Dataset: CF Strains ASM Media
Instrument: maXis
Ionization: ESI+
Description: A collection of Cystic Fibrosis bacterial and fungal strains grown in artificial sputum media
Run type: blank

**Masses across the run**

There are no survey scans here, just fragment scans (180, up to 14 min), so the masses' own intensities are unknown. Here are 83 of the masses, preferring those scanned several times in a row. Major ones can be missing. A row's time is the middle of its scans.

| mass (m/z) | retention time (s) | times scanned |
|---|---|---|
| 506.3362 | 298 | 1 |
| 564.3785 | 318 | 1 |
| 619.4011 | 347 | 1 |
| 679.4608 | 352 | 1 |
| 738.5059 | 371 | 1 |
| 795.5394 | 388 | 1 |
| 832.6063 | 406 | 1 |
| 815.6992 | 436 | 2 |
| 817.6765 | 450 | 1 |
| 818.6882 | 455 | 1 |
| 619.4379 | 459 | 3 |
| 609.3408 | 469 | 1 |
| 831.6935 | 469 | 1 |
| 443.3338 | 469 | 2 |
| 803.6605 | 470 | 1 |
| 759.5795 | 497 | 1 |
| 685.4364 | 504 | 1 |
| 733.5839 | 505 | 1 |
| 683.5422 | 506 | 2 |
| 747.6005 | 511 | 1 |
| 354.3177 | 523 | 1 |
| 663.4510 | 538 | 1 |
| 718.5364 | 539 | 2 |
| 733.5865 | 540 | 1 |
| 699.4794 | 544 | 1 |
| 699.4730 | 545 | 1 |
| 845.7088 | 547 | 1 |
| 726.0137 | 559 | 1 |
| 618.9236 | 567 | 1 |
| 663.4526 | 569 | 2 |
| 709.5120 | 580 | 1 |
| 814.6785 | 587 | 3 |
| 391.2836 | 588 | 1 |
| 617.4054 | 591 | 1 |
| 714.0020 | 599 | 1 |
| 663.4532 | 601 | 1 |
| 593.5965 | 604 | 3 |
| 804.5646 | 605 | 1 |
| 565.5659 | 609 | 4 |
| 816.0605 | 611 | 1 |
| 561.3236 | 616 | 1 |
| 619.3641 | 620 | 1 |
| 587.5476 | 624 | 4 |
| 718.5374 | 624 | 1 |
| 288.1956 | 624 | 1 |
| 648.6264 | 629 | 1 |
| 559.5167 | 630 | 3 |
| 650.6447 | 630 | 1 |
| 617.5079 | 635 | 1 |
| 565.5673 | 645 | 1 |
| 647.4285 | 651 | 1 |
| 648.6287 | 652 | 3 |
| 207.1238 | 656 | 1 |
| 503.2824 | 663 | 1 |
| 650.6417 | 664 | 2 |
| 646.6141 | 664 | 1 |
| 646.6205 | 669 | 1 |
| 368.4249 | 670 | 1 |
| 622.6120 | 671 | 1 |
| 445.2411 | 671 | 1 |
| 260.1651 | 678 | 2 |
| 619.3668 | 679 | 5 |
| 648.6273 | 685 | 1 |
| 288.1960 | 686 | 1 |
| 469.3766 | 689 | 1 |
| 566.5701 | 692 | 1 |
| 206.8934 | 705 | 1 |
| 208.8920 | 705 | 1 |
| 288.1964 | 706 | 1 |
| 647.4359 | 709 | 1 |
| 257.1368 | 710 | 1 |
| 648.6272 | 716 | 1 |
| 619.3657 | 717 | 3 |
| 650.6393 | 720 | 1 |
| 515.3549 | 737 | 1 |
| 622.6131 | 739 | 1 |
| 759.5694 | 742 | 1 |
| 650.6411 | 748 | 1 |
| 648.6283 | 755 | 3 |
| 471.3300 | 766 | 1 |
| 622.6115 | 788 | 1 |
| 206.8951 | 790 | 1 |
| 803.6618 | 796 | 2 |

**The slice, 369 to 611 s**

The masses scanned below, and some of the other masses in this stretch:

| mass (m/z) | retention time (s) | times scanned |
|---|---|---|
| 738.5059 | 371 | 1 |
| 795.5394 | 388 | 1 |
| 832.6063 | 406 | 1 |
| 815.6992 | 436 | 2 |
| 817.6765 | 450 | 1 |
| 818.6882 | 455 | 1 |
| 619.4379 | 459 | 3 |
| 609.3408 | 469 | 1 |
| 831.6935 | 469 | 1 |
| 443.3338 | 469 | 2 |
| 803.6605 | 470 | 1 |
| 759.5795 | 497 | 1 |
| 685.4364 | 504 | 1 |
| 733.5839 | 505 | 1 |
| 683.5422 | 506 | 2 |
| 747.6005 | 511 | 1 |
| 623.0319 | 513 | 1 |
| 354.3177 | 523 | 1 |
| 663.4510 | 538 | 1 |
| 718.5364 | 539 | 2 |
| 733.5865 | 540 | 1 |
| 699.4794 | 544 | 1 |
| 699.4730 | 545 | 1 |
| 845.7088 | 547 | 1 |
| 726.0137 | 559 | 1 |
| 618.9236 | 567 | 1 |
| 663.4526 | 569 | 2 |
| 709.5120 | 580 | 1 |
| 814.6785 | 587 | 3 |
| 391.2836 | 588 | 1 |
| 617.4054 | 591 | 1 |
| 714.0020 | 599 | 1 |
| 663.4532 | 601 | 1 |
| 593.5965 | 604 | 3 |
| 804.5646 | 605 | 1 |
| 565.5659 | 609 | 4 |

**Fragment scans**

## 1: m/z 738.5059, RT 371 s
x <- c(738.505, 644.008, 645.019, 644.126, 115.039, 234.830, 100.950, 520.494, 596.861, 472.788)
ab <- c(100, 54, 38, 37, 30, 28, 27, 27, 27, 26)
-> Best ion formula, uncertain: C41H73NO8P+. A better scan would help confirm this.

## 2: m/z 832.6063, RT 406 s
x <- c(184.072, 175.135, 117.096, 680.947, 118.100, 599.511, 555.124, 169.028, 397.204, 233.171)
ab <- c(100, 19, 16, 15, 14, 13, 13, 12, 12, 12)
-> A weak lead: PS 39:1, C45H86NO10P, [M+H]+. (p = 0.57).
Peak assignments:
- 184.072 C5H15NO4P+

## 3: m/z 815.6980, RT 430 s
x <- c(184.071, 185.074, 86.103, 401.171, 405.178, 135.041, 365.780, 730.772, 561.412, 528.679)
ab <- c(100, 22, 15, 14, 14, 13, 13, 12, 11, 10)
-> Composition C47H96N2O6P+; not identified further. Much of the strong signal is not assigned to this ion.

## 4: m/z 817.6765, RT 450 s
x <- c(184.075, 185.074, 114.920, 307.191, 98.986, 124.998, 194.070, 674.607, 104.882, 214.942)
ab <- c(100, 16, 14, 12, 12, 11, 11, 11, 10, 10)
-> A weak lead: SM 41:1;O3, C46H93N2O7P, [M+H]+. (p = 0.57).
Peak assignments:
- 124.998 C4HN2O3+
- 674.607 C43H80NO4+

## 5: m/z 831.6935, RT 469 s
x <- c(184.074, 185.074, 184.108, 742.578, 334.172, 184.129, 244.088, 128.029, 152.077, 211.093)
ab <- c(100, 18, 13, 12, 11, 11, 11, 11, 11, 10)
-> A weak lead: SM 42:0;O4, C47H97N2O8P, [M+H-H2O]+. (p = 0.57).
Peak assignments:
- 184.074 C5H15NO4P+

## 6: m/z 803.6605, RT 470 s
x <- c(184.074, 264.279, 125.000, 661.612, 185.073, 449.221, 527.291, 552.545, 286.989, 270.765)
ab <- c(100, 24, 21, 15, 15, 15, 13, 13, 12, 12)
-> A weak lead: SM 40:1;O3, C45H91N2O7P, [M+H]+. A better scan would help confirm this. (p = 0.68).
Peak assignments:
- 125.000 C2H6O4P+
- 184.074 C5H15NO4P+

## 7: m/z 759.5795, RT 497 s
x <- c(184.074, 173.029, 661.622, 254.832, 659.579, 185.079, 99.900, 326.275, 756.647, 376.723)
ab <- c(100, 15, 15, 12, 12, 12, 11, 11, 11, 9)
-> A weak lead: SM 40:6;O2, C45H81N2O6P, [M+H-H2O]+. (p = 0.57).
Peak assignments:
- 184.074 C5H15NO4P+

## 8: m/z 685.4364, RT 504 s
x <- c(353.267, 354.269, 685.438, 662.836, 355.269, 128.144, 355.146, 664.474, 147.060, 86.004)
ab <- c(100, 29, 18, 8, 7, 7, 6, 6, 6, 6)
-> Best ion formula, uncertain: C42H63NaO4P+. Another ion of the same compound would help confirm this.

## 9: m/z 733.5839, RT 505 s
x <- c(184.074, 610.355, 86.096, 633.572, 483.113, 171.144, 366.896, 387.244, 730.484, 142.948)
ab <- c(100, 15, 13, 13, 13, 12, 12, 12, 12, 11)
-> Best ion formula, uncertain: C40H82N2O7P+. (p = 0.74).
Peak assignments:
- 86.096 C5H12N+
- 184.074 C5H15NO4P+

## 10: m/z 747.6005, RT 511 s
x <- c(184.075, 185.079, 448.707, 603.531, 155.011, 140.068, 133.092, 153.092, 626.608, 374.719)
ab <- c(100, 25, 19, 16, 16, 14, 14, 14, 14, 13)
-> A weak lead: SM 36:0;O4, C41H85N2O8P, [M+H-H2O]+.

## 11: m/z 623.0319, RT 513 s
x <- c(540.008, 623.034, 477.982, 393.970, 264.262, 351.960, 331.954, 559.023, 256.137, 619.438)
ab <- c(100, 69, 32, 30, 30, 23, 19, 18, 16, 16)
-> No confident formula. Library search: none.

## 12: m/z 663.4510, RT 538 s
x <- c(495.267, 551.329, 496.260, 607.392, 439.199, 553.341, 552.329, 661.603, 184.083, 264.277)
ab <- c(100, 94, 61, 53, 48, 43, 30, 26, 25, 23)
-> [M+H]+ of C42H63O4P; a weak lead is Tris(2,4-di-tert-butylphenyl)phosphate, CC(C)(C)c1ccc(OP(=O)(Oc2ccc(C(C)(C)C)cc2C(C)(C)C)Oc2ccc(C(C)(C)C)cc2C(C)(C)C)c(C(C)(C)C)c1 or something close to it. Much of the strong signal is not assigned to this ion.

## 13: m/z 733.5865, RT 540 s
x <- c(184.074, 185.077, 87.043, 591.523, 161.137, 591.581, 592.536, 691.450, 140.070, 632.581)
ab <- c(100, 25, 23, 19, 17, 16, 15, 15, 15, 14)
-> Likely the lipid PC O-32:2 (C40H78NO7P, [M+NH4]+). (p = 0.74).
Peak assignments:
- 87.043 C4H7O2+
- 140.070 C7H10NO2+
- 184.074 C5H15NO4P+
- 591.581 C38H75N2O2+

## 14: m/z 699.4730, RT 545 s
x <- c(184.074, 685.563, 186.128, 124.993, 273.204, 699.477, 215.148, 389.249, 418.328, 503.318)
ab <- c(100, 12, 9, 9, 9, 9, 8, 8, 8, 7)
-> Best ion formula, uncertain: C37H68N2O8P+.
Peak assignments:
- 186.128 C13H16N+
- 273.204 C15H29O4+
- 503.318 C26H48O7P+
- 699.477 C37H68N2O8P+ precursor

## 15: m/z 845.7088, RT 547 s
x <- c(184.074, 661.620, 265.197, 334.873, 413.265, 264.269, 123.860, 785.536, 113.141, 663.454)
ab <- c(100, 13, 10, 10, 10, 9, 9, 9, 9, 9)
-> A weak lead: PC O-40:2, C48H94NO7P, [M+NH4]+. (p = 0.57).
Peak assignments:
- 184.074 C5H15NO4P+
- 264.269 C18H34N+
- 265.197 C20H25+

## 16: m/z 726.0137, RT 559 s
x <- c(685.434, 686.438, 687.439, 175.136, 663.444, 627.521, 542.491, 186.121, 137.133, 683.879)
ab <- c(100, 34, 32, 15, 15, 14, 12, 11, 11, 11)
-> Low-mass fragments fit 137.133 C10H17+. No confident formula. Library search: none.

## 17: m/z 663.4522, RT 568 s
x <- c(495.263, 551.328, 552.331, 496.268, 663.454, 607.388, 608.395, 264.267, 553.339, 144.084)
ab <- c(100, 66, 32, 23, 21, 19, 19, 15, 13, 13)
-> [M+H]+ of C42H63O4P; a weak lead is Tris(2,4-di-tert-butylphenyl)phosphate, CC(C)(C)c1ccc(OP(=O)(Oc2ccc(C(C)(C)C)cc2C(C)(C)C)Oc2ccc(C(C)(C)C)cc2C(C)(C)C)c(C(C)(C)C)c1 or something close to it. (p = 0.57).
Peak assignments:
- 495.263 C30H40O4P+
- 551.328 C34H48O4P+
- 607.388 C38H56O4P+
- 663.454 C42H64O4P+ precursor
Structure candidates for C42H63O4P [M+H]+, most likely first:
- Tris(2,4-di-tert-butylphenyl)phosphate, CC(C)(C)c1ccc(OP(=O)(Oc2ccc(C(C)(C)C)cc2C(C)(C)C)Oc2ccc(C(C)(C)C)cc2C(C)(C)C)c(C(C)(C)C)c1 43%
- tris(2,6-ditert-butylphenyl) phosphate, CC(C)(C)c1cccc(C(C)(C)C)c1OP(=O)(Oc1c(C(C)(C)C)cccc1C(C)(C)C)Oc1c(C(C)(C)C)cccc1C(C)(C)C 6%
- other 51%

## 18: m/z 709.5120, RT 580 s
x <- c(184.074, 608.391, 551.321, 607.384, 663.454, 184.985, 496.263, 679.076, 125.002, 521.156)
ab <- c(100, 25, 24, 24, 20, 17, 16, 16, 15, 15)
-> A weak lead: PS O-30:1, C36H70NO9P, [M+NH4]+. (p = 0.57).
Peak assignments:
- 184.074 C5H15NO4P+
- 184.985 C3H6O7P+
- 608.391 C30H59NO9P+
- 663.454 C35H68O9P+

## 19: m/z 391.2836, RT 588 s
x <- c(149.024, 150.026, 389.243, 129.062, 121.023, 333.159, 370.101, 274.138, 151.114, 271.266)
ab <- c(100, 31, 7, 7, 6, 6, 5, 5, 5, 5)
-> Best ion formula, uncertain: C24H39O4+. (p = 0.89).
Peak assignments:
- 149.024 C8H5O3+

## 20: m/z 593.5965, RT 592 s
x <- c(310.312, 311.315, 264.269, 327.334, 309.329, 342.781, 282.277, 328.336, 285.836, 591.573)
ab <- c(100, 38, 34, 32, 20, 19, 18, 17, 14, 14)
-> Ion C38H77N2O2+, likely [M+H]+ of C38H76N2O2; structure open. (p = 0.71).
Peak assignments:
- 264.269 C18H34N+
- 309.329 C20H41N2+
- 310.312 C20H40NO+
Structure candidates for C38H76N2O2 [M+H]+, most likely first:
- CCCCCCCCCCCCCCCCCC(=O)NCCNC(=O)CCCCCCCCCCCCCCCCC 45%
- CC(C)CCCCCCCCCCCCCCC(=O)NCCNC(=O)CCCCCCCCCCCCCCC(C)C 8%
- other 47%

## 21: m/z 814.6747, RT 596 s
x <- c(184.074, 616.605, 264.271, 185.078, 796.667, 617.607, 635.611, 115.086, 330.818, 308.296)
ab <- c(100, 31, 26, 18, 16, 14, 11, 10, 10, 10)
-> Losses from the precursor: H2O to 796.667. Low-mass fragments fit 115.086 C5H11N2O+. No confident formula. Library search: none.

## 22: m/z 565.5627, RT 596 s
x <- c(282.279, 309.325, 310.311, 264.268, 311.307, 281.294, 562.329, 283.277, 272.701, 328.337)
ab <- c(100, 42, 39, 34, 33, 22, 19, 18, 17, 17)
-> [M+H]+ of C36H72N2O2; a weak lead is N-[2-(hexadecanoylamino)ethyl]octadecanamide, CCCCCCCCCCCCCCCCCC(=O)NCCNC(=O)CCCCCCCCCCCCCCC or something close to it. A better scan would help confirm this. (p = 0.63).
Peak assignments:
- 264.268 C18H34N+
- 281.294 C18H37N2+
- 282.279 C18H36NO+
- 309.325 C20H41N2+
- 310.311 C20H40NO+
- 311.307 C19H39N2O+

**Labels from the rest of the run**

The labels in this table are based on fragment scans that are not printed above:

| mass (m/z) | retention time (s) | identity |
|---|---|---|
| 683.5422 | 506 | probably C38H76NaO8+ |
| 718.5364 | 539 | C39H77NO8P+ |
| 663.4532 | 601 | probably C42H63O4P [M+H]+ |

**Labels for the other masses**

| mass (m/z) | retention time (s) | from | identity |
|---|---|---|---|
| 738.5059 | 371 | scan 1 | tentatively C41H73NO8P+ |
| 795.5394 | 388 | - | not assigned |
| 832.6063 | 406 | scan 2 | tentatively PS 39:1, C45H86NO10P [M+H]+ |
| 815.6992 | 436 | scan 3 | probably C47H96N2O6P+ (the spectrum may be mixed) |
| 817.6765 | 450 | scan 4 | tentatively SM 41:1;O3, C46H93N2O7P [M+H]+ |
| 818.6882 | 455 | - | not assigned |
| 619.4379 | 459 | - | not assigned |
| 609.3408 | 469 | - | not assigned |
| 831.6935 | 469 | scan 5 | tentatively SM 42:0;O4, C47H97N2O8P [M+H-H2O]+ |
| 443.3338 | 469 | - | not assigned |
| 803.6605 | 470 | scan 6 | tentatively SM 40:1;O3, C45H91N2O7P [M+H]+ |
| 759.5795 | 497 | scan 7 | tentatively SM 40:6;O2, C45H81N2O6P [M+H-H2O]+ |
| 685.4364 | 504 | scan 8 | tentatively C42H63NaO4P+ |
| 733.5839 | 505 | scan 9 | tentatively C40H82N2O7P+ |
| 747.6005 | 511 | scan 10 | tentatively SM 36:0;O4, C41H85N2O8P [M+H-H2O]+ |
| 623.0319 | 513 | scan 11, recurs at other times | not assigned (perhaps background, or a peak's tail) |
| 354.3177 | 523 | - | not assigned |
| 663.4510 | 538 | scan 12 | tentatively Tris(2,4-di-tert-butylphenyl)phosphate or an isomer, C42H63O4P [M+H]+ (the spectrum may be mixed), usually a lab contaminant |
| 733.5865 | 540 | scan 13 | likely PC O-32:2, C40H78NO7P [M+NH4]+ |
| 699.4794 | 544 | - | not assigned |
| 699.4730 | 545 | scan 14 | tentatively C37H68N2O8P+ |
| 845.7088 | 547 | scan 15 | tentatively PC O-40:2, C48H94NO7P [M+NH4]+ |
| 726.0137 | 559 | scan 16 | not assigned |
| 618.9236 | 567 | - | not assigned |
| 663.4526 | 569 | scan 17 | tentatively Tris(2,4-di-tert-butylphenyl)phosphate or an isomer, C42H63O4P [M+H]+, usually a lab contaminant |
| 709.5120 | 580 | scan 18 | tentatively PS O-30:1, C36H70NO9P [M+NH4]+ |
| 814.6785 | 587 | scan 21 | not assigned |
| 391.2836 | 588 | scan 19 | tentatively C24H39O4+ |
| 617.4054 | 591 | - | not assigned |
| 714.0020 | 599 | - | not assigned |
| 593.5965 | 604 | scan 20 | probably C38H76N2O2 [M+H]+ |
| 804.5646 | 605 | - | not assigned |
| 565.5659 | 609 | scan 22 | tentatively N-[2-(hexadecanoylamino)ethyl]octadecanamide or an isomer, C36H72N2O2 [M+H]+, usually a lab contaminant |